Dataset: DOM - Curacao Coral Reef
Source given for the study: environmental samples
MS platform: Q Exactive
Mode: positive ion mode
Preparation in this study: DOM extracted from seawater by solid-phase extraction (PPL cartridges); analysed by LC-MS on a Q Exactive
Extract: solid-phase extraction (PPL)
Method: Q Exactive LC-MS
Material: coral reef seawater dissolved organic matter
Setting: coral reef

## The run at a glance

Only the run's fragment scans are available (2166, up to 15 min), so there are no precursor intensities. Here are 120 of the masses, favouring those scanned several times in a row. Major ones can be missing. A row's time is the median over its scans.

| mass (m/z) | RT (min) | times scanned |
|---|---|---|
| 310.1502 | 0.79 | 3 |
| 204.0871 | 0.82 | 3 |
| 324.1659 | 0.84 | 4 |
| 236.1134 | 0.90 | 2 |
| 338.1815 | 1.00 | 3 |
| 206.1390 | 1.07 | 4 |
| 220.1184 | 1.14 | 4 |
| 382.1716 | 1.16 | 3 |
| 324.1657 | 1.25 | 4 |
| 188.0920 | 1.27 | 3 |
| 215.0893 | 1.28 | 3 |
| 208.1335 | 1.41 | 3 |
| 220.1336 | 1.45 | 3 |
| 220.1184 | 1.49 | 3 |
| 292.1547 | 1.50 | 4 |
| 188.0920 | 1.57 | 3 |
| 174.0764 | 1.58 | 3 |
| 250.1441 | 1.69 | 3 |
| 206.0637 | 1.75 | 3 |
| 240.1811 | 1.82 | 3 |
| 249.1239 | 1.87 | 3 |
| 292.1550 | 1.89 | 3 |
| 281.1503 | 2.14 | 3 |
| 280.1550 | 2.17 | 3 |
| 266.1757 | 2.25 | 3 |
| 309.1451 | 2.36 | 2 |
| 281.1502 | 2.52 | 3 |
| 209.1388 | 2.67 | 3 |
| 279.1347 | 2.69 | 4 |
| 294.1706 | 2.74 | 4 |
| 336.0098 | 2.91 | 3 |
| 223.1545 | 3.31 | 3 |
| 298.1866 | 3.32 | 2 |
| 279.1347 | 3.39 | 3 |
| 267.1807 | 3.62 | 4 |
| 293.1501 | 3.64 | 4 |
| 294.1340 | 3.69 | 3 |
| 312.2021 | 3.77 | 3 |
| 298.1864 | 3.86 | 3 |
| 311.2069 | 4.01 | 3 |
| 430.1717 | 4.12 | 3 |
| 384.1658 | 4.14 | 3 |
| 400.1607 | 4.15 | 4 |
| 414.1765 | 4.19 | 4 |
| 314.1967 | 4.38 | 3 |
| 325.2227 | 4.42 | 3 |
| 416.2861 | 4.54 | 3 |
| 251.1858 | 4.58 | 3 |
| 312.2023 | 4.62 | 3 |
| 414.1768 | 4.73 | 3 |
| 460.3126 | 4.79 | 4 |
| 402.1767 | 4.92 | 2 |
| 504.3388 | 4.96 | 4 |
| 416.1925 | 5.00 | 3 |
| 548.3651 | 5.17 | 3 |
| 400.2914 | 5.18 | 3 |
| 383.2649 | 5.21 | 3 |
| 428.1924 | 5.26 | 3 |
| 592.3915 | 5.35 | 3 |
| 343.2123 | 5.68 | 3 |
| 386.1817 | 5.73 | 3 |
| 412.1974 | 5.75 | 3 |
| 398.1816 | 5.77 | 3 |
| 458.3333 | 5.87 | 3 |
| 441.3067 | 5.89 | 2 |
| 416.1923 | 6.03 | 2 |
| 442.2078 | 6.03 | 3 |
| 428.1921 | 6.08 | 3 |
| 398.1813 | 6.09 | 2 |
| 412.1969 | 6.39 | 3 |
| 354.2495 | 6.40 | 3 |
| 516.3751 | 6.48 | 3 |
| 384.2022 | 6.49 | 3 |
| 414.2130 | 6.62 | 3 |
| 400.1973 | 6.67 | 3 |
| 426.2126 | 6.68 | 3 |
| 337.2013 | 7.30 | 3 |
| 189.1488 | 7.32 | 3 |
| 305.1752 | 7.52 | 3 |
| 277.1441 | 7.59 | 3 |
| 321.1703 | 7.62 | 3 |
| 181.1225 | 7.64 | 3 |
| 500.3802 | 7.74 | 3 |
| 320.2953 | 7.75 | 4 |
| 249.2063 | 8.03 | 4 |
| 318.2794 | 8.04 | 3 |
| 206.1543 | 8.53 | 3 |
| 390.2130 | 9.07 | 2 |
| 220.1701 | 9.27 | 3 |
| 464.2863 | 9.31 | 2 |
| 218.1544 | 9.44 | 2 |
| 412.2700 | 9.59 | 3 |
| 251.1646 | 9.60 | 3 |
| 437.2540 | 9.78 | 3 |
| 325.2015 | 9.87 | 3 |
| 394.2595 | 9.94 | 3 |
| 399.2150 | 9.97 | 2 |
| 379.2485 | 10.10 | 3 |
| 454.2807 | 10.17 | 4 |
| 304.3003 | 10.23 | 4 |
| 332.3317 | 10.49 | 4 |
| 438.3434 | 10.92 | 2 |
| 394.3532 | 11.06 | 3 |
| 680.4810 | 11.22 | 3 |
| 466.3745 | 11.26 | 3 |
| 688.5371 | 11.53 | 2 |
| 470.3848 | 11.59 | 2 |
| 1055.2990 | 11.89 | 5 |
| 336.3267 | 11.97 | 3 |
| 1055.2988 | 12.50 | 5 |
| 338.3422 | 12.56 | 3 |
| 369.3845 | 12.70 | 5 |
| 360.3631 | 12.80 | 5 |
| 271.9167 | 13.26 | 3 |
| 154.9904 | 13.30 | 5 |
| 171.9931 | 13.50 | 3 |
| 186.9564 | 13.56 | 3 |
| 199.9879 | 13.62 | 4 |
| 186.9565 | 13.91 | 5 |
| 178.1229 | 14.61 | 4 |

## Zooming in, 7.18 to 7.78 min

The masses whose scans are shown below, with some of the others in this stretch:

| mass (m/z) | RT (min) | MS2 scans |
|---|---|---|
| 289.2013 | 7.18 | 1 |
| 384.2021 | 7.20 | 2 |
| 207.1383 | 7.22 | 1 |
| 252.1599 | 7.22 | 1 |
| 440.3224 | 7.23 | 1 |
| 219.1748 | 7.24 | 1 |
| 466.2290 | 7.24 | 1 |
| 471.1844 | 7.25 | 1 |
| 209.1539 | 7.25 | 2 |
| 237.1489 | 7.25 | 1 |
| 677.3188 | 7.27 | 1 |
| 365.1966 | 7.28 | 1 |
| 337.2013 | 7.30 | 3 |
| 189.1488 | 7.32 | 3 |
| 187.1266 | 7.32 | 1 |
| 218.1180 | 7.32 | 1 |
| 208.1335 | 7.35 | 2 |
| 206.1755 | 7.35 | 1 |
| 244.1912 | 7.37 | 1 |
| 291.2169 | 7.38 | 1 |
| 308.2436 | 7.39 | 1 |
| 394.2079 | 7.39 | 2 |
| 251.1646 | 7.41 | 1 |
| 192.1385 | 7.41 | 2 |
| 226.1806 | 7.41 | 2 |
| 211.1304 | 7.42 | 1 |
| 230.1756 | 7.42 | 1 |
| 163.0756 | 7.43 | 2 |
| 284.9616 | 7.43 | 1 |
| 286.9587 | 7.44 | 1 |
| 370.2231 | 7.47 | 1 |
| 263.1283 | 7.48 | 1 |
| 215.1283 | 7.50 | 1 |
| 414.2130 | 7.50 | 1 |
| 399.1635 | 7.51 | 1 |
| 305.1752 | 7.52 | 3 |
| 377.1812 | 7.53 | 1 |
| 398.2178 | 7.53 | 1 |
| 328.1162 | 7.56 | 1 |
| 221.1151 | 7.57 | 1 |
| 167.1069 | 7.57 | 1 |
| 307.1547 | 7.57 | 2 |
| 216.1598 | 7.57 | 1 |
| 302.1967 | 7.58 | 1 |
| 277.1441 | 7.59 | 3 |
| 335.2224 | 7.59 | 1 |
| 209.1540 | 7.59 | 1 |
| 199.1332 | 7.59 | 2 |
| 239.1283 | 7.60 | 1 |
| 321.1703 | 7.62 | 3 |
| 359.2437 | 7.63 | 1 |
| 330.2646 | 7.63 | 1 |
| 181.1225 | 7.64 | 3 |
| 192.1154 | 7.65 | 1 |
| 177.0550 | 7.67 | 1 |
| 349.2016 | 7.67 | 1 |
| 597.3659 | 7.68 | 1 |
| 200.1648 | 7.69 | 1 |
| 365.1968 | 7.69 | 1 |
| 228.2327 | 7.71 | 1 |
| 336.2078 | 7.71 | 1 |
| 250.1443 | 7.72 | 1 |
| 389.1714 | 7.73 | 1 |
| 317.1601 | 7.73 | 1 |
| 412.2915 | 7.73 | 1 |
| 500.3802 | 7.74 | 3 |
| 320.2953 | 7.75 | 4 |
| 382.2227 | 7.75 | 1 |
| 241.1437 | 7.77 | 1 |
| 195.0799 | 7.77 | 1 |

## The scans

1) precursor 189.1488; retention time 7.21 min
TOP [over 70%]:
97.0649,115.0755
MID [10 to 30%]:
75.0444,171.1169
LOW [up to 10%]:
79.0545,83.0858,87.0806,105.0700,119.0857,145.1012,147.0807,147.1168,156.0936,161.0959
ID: Likely formula C10H20O3 ([M+H]+, ion C10H21O3+). Confidence 0.95.
Peak formulas, by exact mass: 75.0444 C3H7O2+ | 79.0545 C6H7+ | 83.0858 C6H11+ | 87.0806 C5H11O+ | 97.0649 C6H9O+ | 105.0700 C8H9+ | 115.0755 C6H11O2+ (C4H10O lost) | 119.0857 C9H11+

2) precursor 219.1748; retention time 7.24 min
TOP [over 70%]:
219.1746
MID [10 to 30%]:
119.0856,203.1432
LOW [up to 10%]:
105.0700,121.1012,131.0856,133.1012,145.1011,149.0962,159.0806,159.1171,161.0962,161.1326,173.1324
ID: The ion is C15H23O+. Confidence 1.00. Likely class: Benzene and substituted derivatives.
Peak formulas, by exact mass: 105.0700 C8H9+ | 119.0856 C9H11+ | 121.1012 C9H13+ (C6H10O lost) | 131.0856 C10H11+ (C5H12O lost) | 133.1012 C10H13+ (C5H10O lost) | 145.1011 C11H13+ (C4H10O lost) | 149.0962 C10H13O+ (C5H10 lost) | 159.1171 C12H15+ (C3H8O lost) | 161.0962 C11H13O+ (C4H10 lost) | 161.1326 C12H17+ (C3H6O lost) | 173.1324 C13H17+ (C2H6O lost) | 203.1432 C14H19O+ (CH4 lost) | 219.1746 precursor

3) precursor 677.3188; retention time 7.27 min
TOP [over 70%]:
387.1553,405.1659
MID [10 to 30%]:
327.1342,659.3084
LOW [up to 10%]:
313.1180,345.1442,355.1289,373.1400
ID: Precursor loses H2O to 659.3084. Candidate ion formulas, none certain: C36H45N4O9+, score 0.36. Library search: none.

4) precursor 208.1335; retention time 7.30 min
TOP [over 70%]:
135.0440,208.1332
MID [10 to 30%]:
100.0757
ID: The ion is C12H18NO2+. Confidence 1.00.
Peak formulas, by exact mass: 100.0757 C5H10NO+ | 135.0440 C8H7O2+ (C4H11N lost) | 208.1332 precursor

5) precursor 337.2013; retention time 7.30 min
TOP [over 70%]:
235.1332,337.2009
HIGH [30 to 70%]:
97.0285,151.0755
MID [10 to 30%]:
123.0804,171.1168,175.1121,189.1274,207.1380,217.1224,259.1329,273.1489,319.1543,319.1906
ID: The ion is C19H29O5+. Confidence 0.99.
Peak formulas, by exact mass: 97.0285 C5H5O2+ | 123.0804 C8H11O+ | 151.0755 C9H11O2+ | 171.1168 C13H15+ | 175.1121 C12H15O+ | 189.1274 C13H17O+ | 207.1380 C13H19O2+ | 217.1224 C14H17O2+ | 235.1332 C14H19O3+ | 259.1329 C16H19O3+ | 273.1489 C17H21O3+ | 319.1906 C19H27O4+ (H2O lost) | 337.2009 precursor

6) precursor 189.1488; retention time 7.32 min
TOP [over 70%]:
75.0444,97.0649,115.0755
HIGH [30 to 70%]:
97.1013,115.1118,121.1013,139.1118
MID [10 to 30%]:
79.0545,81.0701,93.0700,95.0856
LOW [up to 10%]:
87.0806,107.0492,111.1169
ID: The ion is C10H21O3+. Confidence 1.00.
Peak formulas, by exact mass: 75.0444 C3H7O2+ | 79.0545 C6H7+ | 81.0701 C6H9+ | 87.0806 C5H11O+ | 93.0700 C7H9+ | 95.0856 C7H11+ | 97.0649 C6H9O+ | 97.1013 C7H13+ (C3H8O3 lost) | 111.1169 C8H15+ (C2H6O3 lost) | 115.0755 C6H11O2+ (C4H10O lost) | 115.1118 C7H15O+ (C3H6O2 lost) | 121.1013 C9H13+ | 139.1118 C9H15O+

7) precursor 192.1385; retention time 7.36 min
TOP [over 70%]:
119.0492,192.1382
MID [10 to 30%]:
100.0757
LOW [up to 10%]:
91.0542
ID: [M+H]+ of C12H17NO: DEET, CCN(CC)C(=O)c1cccc(C)c1. Confidence 0.94. Likely class: Benzene and substituted derivatives.
Peak formulas, by exact mass: 91.0542 C7H7+ | 100.0757 C5H10NO+ (C7H8 lost) | 119.0492 C8H7O+ (C4H11N lost) | 192.1382 precursor
Ranked candidates for C12H17NO [M+H]+: DEET, CCN(CC)C(=O)c1cccc(C)c1: 0.94 | none of these: 0.06

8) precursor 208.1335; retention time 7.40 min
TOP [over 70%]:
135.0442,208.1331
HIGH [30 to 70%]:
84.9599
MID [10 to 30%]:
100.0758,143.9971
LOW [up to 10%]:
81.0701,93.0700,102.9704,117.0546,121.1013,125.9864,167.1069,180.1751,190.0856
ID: The ion is C12H18NO2+. Confidence 1.00. Likely class: Benzene and substituted derivatives.
Peak formulas, by exact mass: 81.0701 C6H9+ | 93.0700 C7H9+ | 100.0758 C5H10NO+ | 121.1013 C9H13+ (C3H5NO2 lost) | 135.0442 C8H7O2+ (C4H11N lost) | 167.1069 C10H15O2+ (C2H3N lost) | 208.1331 precursor

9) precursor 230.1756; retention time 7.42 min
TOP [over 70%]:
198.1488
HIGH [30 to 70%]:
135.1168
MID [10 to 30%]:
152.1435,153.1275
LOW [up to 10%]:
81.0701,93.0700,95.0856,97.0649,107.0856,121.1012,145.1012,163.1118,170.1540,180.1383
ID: Likely formula C12H23NO3 ([M+H]+, ion C12H24NO3+). Confidence 1.00. Likely class: Fatty Acyls.
Peak formulas, by exact mass: 81.0701 C6H9+ | 93.0700 C7H9+ | 95.0856 C7H11+ | 97.0649 C6H9O+ | 107.0856 C8H11+ | 135.1168 C10H15+ | 152.1435 C10H18N+ (C2H6O3 lost) | 153.1275 C10H17O+ (C2H7NO2 lost) | 163.1118 C11H15O+ | 170.1540 C10H20NO+ (C2H4O2 lost) | 180.1383 C11H18NO+ | 198.1488 C11H20NO2+ (CH4O lost)

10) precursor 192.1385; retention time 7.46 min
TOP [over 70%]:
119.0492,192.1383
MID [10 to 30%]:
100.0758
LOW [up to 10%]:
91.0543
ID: [M+H]+ of C12H17NO: DEET, CCN(CC)C(=O)c1cccc(C)c1. Confidence 0.94. Likely class: Benzene and substituted derivatives.
Peak formulas, by exact mass: 91.0543 C7H7+ | 100.0758 C5H10NO+ (C7H8 lost) | 119.0492 C8H7O+ (C4H11N lost) | 192.1383 precursor
Ranked candidates for C12H17NO [M+H]+: DEET, CCN(CC)C(=O)c1cccc(C)c1: 0.94 | none of these: 0.06

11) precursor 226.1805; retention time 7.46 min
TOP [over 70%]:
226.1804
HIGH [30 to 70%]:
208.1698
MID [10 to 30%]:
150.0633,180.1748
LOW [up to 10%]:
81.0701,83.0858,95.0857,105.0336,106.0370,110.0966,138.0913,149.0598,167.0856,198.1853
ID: Likely formula C13H23NO2 ([M+H]+, ion C13H24NO2+). Confidence 0.84.
Peak formulas, by exact mass: 81.0701 C6H9+ | 83.0858 C6H11+ | 95.0857 C7H11+ | 105.0336 C7H5O+ | 110.0966 C7H12N+ | 138.0913 C8H12NO+ (C5H12O lost) | 180.1748 C12H22N+ (CH2O2 lost) | 198.1853 C12H24NO+ (CO lost) | 208.1698 C13H22NO+ (H2O lost) | 226.1804 precursor

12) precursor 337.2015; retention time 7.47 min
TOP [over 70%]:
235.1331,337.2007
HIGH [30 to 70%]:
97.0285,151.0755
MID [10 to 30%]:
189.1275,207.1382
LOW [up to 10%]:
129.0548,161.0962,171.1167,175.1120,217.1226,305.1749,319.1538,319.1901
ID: The ion is C19H29O5+. Confidence 1.00.
Peak formulas, by exact mass: 97.0285 C5H5O2+ | 129.0548 C6H9O3+ | 151.0755 C9H11O2+ | 161.0962 C11H13O+ | 171.1167 C13H15+ | 175.1120 C12H15O+ | 189.1275 C13H17O+ | 207.1382 C13H19O2+ | 217.1226 C14H17O2+ | 235.1331 C14H19O3+ | 305.1749 C18H25O4+ (CH4O lost) | 319.1901 C19H27O4+ (H2O lost) | 337.2007 precursor

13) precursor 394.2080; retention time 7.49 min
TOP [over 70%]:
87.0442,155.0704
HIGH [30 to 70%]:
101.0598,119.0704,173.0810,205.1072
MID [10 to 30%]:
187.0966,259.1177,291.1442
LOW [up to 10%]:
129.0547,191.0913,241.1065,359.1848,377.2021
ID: Likely formula C17H28O9 ([M+NH4]+, ion C17H32NO9+). Confidence 1.00. Likely class: Carboxylic acids and derivatives.
Peak formulas, by exact mass: 87.0442 C4H7O2+ | 101.0598 C5H9O2+ | 119.0704 C5H11O3+ | 129.0547 C6H9O3+ | 155.0704 C8H11O3+ | 173.0810 C8H13O4+ | 187.0966 C9H15O4+ | 191.0913 C8H15O5+ | 205.1072 C9H17O5+ | 259.1177 C12H19O6+ | 291.1442 C13H23O7+

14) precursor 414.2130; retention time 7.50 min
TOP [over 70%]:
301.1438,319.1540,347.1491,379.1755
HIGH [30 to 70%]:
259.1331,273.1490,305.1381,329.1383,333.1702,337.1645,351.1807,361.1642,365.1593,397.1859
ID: Likely formula C20H28O8 ([M+NH4]+, ion C20H32NO8+). Confidence 0.95.
Peak formulas, by exact mass: 273.1490 C17H21O3+ | 301.1438 C18H21O4+ | 305.1381 C17H21O5+ | 319.1540 C18H23O5+ | 329.1383 C19H21O5+ | 333.1702 C19H25O5+ | 337.1645 C18H25O6+ (C2H7NO2 lost) | 347.1491 C19H23O6+ | 351.1807 C19H27O6+ (CH5NO2 lost) | 361.1642 C20H25O6+ (2 H2O + NH3 lost) | 365.1593 C19H25O7+ | 379.1755 C20H27O7+ (H2O + NH3 lost) | 397.1859 C20H29O8+ (NH3 lost)

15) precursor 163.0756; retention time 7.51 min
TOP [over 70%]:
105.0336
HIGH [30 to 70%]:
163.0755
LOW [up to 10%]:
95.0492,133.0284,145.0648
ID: The ion is C10H11O2+. Confidence 1.00.
Peak formulas, by exact mass: 105.0336 C7H5O+ (C3H6O lost) | 145.0648 C10H9O+ (H2O lost) | 163.0755 precursor

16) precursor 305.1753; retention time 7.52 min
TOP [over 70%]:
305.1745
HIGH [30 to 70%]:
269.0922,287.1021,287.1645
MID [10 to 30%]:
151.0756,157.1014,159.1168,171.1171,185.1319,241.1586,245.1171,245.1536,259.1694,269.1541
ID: The ion is C18H25O4+. Confidence 1.00.
Peak formulas, by exact mass: 151.0756 C9H11O2+ | 157.1014 C12H13+ | 159.1168 C12H15+ | 171.1171 C13H15+ | 185.1319 C14H17+ | 241.1586 C17H21O+ (CH2O2 + H2O lost) | 245.1171 C15H17O3+ (C3H8O lost) | 245.1536 C16H21O2+ (C2H4O2 lost) | 259.1694 C17H23O2+ (CH2O2 lost) | 269.1541 C18H21O2+ (2 H2O lost) | 287.1645 C18H23O3+ (H2O lost) | 305.1745 precursor

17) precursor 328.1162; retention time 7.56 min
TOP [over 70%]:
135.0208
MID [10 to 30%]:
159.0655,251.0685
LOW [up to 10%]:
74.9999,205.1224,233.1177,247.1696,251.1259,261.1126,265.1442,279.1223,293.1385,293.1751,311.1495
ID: Small ions: 159.0655 C7H11O4+. Candidate ion formulas, none certain: C11H23NO8P+, score 0.20. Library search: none.

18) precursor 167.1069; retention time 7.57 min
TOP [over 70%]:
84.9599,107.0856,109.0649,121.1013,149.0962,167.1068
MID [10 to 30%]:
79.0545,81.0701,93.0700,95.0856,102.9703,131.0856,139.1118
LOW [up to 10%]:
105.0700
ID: The ion is C10H15O2+. Confidence 1.00.
Peak formulas, by exact mass: 79.0545 C6H7+ (C4H8O2 lost) | 81.0701 C6H9+ (C4H6O2 lost) | 93.0700 C7H9+ (C3H6O2 lost) | 95.0856 C7H11+ (C3H4O2 lost) | 105.0700 C8H9+ (C2H6O2 lost) | 107.0856 C8H11+ (C2H4O2 lost) | 109.0649 C7H9O+ (C3H6O lost) | 121.1013 C9H13+ (CH2O2 lost) | 131.0856 C10H11+ (2 H2O lost) | 139.1118 C9H15O+ (CO lost) | 149.0962 C10H13O+ (H2O lost) | 167.1068 precursor

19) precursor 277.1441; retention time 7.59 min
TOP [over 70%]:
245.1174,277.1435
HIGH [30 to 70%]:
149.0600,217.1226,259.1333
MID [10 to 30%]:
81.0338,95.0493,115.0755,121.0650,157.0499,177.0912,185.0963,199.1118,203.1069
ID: The ion is C16H21O4+. Confidence 1.00.
Peak formulas, by exact mass: 81.0338 C5H5O+ | 95.0493 C6H7O+ | 115.0755 C6H11O2+ | 121.0650 C8H9O+ | 149.0600 C9H9O2+ | 157.0499 C7H9O4+ | 177.0912 C11H13O2+ | 185.0963 C13H13O+ (C3H8O3 lost) | 199.1118 C14H15O+ (C2H6O3 lost) | 203.1069 C13H15O2+ (C3H6O2 lost) | 217.1226 C14H17O2+ (C2H4O2 lost) | 245.1174 C15H17O3+ (CH4O lost) | 259.1333 C16H19O3+ (H2O lost) | 277.1435 precursor

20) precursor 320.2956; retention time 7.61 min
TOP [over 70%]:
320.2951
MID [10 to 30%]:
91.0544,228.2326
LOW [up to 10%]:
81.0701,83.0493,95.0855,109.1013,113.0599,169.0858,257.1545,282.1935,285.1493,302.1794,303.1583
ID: The ion is C21H38NO+. Confidence 1.00. Likely class: Benzene and substituted derivatives.
Peak formulas, by exact mass: 81.0701 C6H9+ | 91.0544 C7H7+ | 228.2326 C14H30NO+ (C7H8 lost) | 320.2951 precursor
Ranked candidates for C21H38NO [M]+: benzyl-(2-hydroxydodecyl)-dimethylazanium, CCCCCCCCCCC(O)C[N+](C)(C)Cc1ccccc1: 0.18 | benzyl-(12-hydroxydodecyl)-dimethylazanium, C[N+](C)(CCCCCCCCCCCCO)Cc1ccccc1: 0.12 | benzyl-(11-hydroxydodecyl)-dimethylazanium, CC(O)CCCCCCCCCC[N+](C)(C)Cc1ccccc1: 0.05 | none of these: 0.65

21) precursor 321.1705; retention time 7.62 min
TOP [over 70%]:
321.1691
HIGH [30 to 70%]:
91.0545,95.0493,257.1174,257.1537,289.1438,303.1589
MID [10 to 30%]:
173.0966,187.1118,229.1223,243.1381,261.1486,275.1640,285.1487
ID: The ion is C18H25O5+. Confidence 0.99.
Peak formulas, by exact mass: 91.0545 C7H7+ | 95.0493 C6H7O+ | 173.0966 C12H13O+ | 187.1118 C13H15O+ | 229.1223 C15H17O2+ (C3H8O3 lost) | 243.1381 C16H19O2+ (C2H6O3 lost) | 257.1174 C16H17O3+ | 257.1537 C17H21O2+ (CH2O2 + H2O lost) | 261.1486 C16H21O3+ (C2H4O2 lost) | 275.1640 C17H23O3+ (CH2O2 lost) | 285.1487 C18H21O3+ (2 H2O lost) | 289.1438 C17H21O4+ (CH4O lost) | 303.1589 C18H23O4+ (H2O lost) | 321.1691 precursor

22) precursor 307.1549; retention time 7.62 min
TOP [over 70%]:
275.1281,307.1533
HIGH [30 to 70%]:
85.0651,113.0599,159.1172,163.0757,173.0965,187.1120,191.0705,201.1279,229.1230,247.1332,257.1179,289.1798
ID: The ion is C17H23O5+. Confidence 0.99.
Peak formulas, by exact mass: 85.0651 C5H9O+ | 113.0599 C6H9O2+ | 159.1172 C12H15+ | 163.0757 C10H11O2+ | 173.0965 C12H13O+ | 187.1120 C13H15O+ | 191.0705 C11H11O3+ | 201.1279 C14H17O+ | 229.1230 C15H17O2+ (C2H6O3 lost) | 247.1332 C15H19O3+ (C2H4O2 lost) | 257.1179 C16H17O3+ | 275.1281 C16H19O4+ (CH4O lost) | 307.1533 precursor

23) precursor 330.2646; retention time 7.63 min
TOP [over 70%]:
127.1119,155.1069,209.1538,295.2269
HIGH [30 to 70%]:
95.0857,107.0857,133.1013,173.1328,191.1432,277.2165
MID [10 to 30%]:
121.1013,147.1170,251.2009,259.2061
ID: Likely formula C18H32O4 ([M+NH4]+, ion C18H36NO4+). Confidence 0.78.
Peak formulas, by exact mass: 95.0857 C7H11+ | 107.0857 C8H11+ | 121.1013 C9H13+ | 127.1119 C8H15O+ | 133.1013 C10H13+ | 147.1170 C11H15+ | 155.1069 C9H15O2+ | 173.1328 C13H17+ | 251.2009 C16H27O2+ | 259.2061 C18H27O+ | 277.2165 C18H29O2+ (2 H2O + NH3 lost) | 295.2269 C18H31O3+ (H2O + NH3 lost)

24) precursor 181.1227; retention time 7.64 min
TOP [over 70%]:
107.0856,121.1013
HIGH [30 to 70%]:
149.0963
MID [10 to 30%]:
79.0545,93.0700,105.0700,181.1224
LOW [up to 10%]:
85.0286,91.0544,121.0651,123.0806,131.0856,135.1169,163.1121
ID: The ion is C11H17O2+. Confidence 1.00.
Peak formulas, by exact mass: 79.0545 C6H7+ | 85.0286 C4H5O2+ (C7H12 lost) | 93.0700 C7H9+ (C4H8O2 lost) | 105.0700 C8H9+ (C3H8O2 lost) | 107.0856 C8H11+ (C3H6O2 lost) | 121.1013 C9H13+ (C2H4O2 lost) | 123.0806 C8H11O+ (C3H6O lost) | 131.0856 C10H11+ | 149.0963 C10H13O+ (CH4O lost) | 163.1121 C11H15O+ (H2O lost) | 181.1224 precursor

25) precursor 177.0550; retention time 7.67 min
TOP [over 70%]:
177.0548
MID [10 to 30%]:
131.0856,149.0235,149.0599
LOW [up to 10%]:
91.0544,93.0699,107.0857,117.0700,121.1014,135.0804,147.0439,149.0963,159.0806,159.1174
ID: Tentative composition C10H9O3+. This spectrum alone may not be enough to confirm it. Confidence 0.83.
Peak formulas, by exact mass: 91.0544 C7H7+ (C3H2O3 lost) | 93.0699 C7H9+ (C3O3 lost) | 147.0439 C9H7O2+ (CH2O lost) | 149.0235 C8H5O3+ (C2H4 lost) | 149.0599 C9H9O2+ (CO lost) | 177.0548 precursor

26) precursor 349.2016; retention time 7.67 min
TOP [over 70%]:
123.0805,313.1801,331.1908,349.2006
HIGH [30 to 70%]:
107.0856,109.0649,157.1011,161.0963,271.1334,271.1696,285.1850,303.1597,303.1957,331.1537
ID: Likely formula C20H28O5 ([M+H]+, ion C20H29O5+). Confidence 0.83.
Peak formulas, by exact mass: 107.0856 C8H11+ | 109.0649 C7H9O+ | 123.0805 C8H11O+ | 157.1011 C12H13+ | 161.0963 C11H13O+ | 271.1334 C17H19O3+ | 271.1696 C18H23O2+ (C2H6O3 lost) | 285.1850 C19H25O2+ (CH2O2 + H2O lost) | 303.1597 C18H23O4+ (C2H6O lost) | 303.1957 C19H27O3+ (CH2O2 lost) | 313.1801 C20H25O3+ (2 H2O lost) | 331.1908 C20H27O4+ (H2O lost) | 349.2006 precursor

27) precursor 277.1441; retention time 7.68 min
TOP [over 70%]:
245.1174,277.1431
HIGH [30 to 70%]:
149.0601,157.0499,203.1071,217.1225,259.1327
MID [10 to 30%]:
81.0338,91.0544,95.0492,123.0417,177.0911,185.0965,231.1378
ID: The ion is C16H21O4+. Confidence 1.00.
Peak formulas, by exact mass: 81.0338 C5H5O+ | 91.0544 C7H7+ | 95.0492 C6H7O+ | 149.0601 C9H9O2+ | 157.0499 C7H9O4+ | 177.0911 C11H13O2+ | 185.0965 C13H13O+ (C3H8O3 lost) | 203.1071 C13H15O2+ (C3H6O2 lost) | 217.1225 C14H17O2+ (C2H4O2 lost) | 231.1378 C15H19O2+ (CH2O2 lost) | 245.1174 C15H17O3+ (CH4O lost) | 259.1327 C16H19O3+ (H2O lost) | 277.1431 precursor

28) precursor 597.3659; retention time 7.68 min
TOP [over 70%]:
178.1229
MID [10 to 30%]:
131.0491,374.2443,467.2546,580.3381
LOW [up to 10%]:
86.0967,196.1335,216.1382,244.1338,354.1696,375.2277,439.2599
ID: Precursor loses NH3 to 580.3381. Candidate ion formulas, none certain: C33H49N4O6+, score 0.78. Under C33H49N4O6+: fragments: 580.3381 C33H46N3O6+, 467.2546 C27H35N2O5+, 374.2443 C21H32N3O3+, 354.1696 C21H24NO4+, 244.1338 C15H18NO2+, 216.1382 C14H18NO+, 196.1335 C11H18NO2+, 178.1229 C11H16NO+, 131.0491 C9H7O+, 86.0967 C5H12N+. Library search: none.

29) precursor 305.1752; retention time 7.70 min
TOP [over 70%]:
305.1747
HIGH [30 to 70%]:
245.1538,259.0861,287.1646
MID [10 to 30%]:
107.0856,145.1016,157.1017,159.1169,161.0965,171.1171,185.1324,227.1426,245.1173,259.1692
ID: The ion is C18H25O4+. Confidence 1.00.
Peak formulas, by exact mass: 107.0856 C8H11+ | 145.1016 C11H13+ | 157.1017 C12H13+ | 159.1169 C12H15+ | 161.0965 C11H13O+ | 171.1171 C13H15+ | 185.1324 C14H17+ | 227.1426 C16H19O+ (C2H6O3 lost) | 245.1173 C15H17O3+ (C3H8O lost) | 245.1538 C16H21O2+ (C2H4O2 lost) | 259.1692 C17H23O2+ (CH2O2 lost) | 287.1646 C18H23O3+ (H2O lost) | 305.1747 precursor
Ranked candidates for C18H24O4 [M+H]+: C=C1CCC(C2CC(=O)OC2=O)C(=O)CCC2C1CC2(C)C: 0.08 | CC1C2OC3(C)CC4(C=CC(=O)C(C)(CCC(=O)O)C24)CC13: 0.03 | none of these: 0.89

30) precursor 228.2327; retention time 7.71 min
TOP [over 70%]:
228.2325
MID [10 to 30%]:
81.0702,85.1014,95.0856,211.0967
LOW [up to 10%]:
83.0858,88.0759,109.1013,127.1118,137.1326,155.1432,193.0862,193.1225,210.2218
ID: Likely formula C14H29NO ([M+H]+, ion C14H30NO+). Confidence 0.77.
Peak formulas, by exact mass: 81.0702 C6H9+ | 83.0858 C6H11+ | 85.1014 C6H13+ | 88.0759 C4H10NO+ | 95.0856 C7H11+ | 109.1013 C8H13+ | 127.1118 C8H15O+ | 155.1432 C10H19O+ (C4H11N lost) | 210.2218 C14H28N+ (H2O lost) | 228.2325 precursor

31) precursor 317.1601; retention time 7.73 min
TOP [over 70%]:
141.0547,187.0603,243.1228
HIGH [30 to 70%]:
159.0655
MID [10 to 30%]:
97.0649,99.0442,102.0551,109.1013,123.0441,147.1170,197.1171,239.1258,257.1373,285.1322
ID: Likely formula C15H24O7 ([M+H]+, ion C15H25O7+). Confidence 0.88.
Peak formulas, by exact mass: 97.0649 C6H9O+ | 99.0442 C5H7O2+ | 109.1013 C8H13+ | 123.0441 C7H7O2+ | 141.0547 C7H9O3+ | 147.1170 C11H15+ | 159.0655 C7H11O4+ | 187.0603 C8H11O5+ | 197.1171 C11H17O3+ | 243.1228 C12H19O5+ (C3H6O2 lost)

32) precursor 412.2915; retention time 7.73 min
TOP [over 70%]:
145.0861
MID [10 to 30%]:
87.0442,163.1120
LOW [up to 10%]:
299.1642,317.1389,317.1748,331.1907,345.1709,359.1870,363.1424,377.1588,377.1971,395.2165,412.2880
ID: Tentative composition C19H42NO8+. This spectrum alone may not be enough to confirm it. Confidence 0.58.
Peak formulas, by exact mass: 87.0442 C4H7O2+ | 145.0861 C7H13O3+ | 163.1120 C11H15O+ | 412.2880 precursor

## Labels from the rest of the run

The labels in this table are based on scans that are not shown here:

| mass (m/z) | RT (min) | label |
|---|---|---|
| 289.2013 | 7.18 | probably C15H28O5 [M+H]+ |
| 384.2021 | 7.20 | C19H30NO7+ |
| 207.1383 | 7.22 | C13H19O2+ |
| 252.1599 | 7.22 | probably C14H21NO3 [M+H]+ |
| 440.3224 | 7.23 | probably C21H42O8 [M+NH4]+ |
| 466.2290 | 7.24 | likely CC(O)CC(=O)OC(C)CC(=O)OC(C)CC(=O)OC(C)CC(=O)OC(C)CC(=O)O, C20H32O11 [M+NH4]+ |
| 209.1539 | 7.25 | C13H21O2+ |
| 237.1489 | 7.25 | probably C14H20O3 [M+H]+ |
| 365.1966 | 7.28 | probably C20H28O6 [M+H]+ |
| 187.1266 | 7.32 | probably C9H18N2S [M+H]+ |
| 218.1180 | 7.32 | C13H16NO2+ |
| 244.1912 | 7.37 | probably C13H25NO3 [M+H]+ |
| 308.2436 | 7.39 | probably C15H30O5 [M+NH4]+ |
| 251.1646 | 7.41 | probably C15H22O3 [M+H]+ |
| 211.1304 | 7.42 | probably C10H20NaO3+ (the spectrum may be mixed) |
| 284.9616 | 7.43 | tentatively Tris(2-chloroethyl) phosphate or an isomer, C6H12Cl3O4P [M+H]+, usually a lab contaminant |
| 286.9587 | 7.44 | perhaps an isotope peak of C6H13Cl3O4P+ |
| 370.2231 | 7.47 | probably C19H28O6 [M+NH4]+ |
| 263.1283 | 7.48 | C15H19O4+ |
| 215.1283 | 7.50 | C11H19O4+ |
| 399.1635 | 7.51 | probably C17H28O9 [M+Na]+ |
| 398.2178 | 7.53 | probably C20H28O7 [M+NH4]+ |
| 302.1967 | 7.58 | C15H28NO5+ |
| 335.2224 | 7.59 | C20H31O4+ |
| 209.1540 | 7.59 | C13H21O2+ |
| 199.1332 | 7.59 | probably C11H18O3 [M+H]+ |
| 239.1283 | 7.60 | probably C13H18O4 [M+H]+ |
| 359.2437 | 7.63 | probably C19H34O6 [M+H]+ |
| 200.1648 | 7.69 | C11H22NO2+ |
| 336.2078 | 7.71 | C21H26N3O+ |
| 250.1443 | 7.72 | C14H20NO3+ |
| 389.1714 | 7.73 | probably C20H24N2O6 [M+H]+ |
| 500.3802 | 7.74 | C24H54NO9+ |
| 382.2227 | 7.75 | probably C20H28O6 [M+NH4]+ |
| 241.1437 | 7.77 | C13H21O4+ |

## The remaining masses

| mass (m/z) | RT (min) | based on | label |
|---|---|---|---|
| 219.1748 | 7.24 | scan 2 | C15H23O+ |
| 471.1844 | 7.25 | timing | probably [M+Na]+ of the molecule that gives 466.2290 (C20H32O11) |
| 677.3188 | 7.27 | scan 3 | not assigned |
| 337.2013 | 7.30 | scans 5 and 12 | C19H29O5+ |
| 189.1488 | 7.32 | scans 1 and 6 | probably C10H20O3 [M+H]+ |
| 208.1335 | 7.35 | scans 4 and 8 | C12H18NO2+ |
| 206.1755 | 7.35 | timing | probably [M+NH4]+ of the molecule that gives 189.1488 (C10H20O3) |
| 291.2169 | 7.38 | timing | probably [M+H]+ of the molecule that gives 308.2436 (C15H30O5) |
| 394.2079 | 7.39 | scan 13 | probably C17H28O9 [M+NH4]+ |
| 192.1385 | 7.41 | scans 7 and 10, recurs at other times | DEET, C12H17NO [M+H]+ (perhaps background, or a peak's tail) |
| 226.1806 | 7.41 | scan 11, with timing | probably [M+H-H2O]+ of the molecule that gives 244.1912 (C13H25NO3) |
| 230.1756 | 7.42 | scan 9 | probably C12H23NO3 [M+H]+ |
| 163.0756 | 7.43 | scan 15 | C10H11O2+ |
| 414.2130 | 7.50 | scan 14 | probably C20H28O8 [M+NH4]+ |
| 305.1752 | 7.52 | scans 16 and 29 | C18H25O4+ |
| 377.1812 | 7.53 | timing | probably [M+H]+ of the molecule that gives 399.1635 (C17H28O9) |
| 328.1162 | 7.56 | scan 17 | not assigned |
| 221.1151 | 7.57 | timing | probably [M+Na]+ of the molecule that gives 199.1332 (C11H18O3) |
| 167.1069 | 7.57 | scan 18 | C10H15O2+ |
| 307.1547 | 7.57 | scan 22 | C17H23O5+ |
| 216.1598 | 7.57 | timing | probably [M+NH4]+ of the molecule that gives 199.1332 (C11H18O3) |
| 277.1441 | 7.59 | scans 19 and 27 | C16H21O4+ |
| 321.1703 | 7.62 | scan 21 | C18H25O5+ |
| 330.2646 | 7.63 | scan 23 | probably C18H32O4 [M+NH4]+ |
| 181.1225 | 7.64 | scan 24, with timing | probably [M+H-H2O]+ of the molecule that gives 199.1332 (C11H18O3) |
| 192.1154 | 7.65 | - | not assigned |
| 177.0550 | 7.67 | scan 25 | tentatively C10H9O3+ |
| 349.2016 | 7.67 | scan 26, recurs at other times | probably C20H28O5 [M+H]+ (perhaps background, or a peak's tail) |
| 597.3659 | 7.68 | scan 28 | not assigned |
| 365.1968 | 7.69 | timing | probably [M+H]+ of the molecule that gives 382.2227 (C20H28O6) |
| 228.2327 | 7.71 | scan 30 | probably C14H29NO [M+H]+ |
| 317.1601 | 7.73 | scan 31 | probably C15H24O7 [M+H]+ |
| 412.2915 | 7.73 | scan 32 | tentatively C19H42NO8+ |
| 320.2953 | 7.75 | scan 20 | C21H38NO+ |
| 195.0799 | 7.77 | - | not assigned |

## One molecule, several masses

- At 7.24 min, 2 masses probably come from one molecule, likely CC(O)CC(=O)OC(C)CC(=O)OC(C)CC(=O)OC(C)CC(=O)OC(C)CC(=O)O (C20H32O11): 466.2290 [M+NH4]+ and 471.1844 [M+Na]+.
- At 7.32 min, 2 masses probably come from one molecule, C10H20O3: 189.1488 [M+H]+ and 206.1755 [M+NH4]+.
- At 7.37 min, 2 masses probably come from one molecule, C13H25NO3: 244.1912 [M+H]+ and 226.1806 [M+H-H2O]+.
- At 7.39 min, 2 masses probably come from one molecule, C15H30O5: 308.2436 [M+NH4]+ and 291.2169 [M+H]+.
- At 7.51 min, 2 masses probably come from one molecule, C17H28O9: 399.1635 [M+Na]+ and 377.1812 [M+H]+.
- At 7.59 min, 4 masses probably come from one molecule, C11H18O3: 199.1332 [M+H]+, 221.1151 [M+Na]+, 216.1598 [M+NH4]+ and 181.1225 [M+H-H2O]+.
- At 7.75 min, 2 masses probably come from one molecule, C20H28O6: 382.2227 [M+NH4]+ and 365.1968 [M+H]+.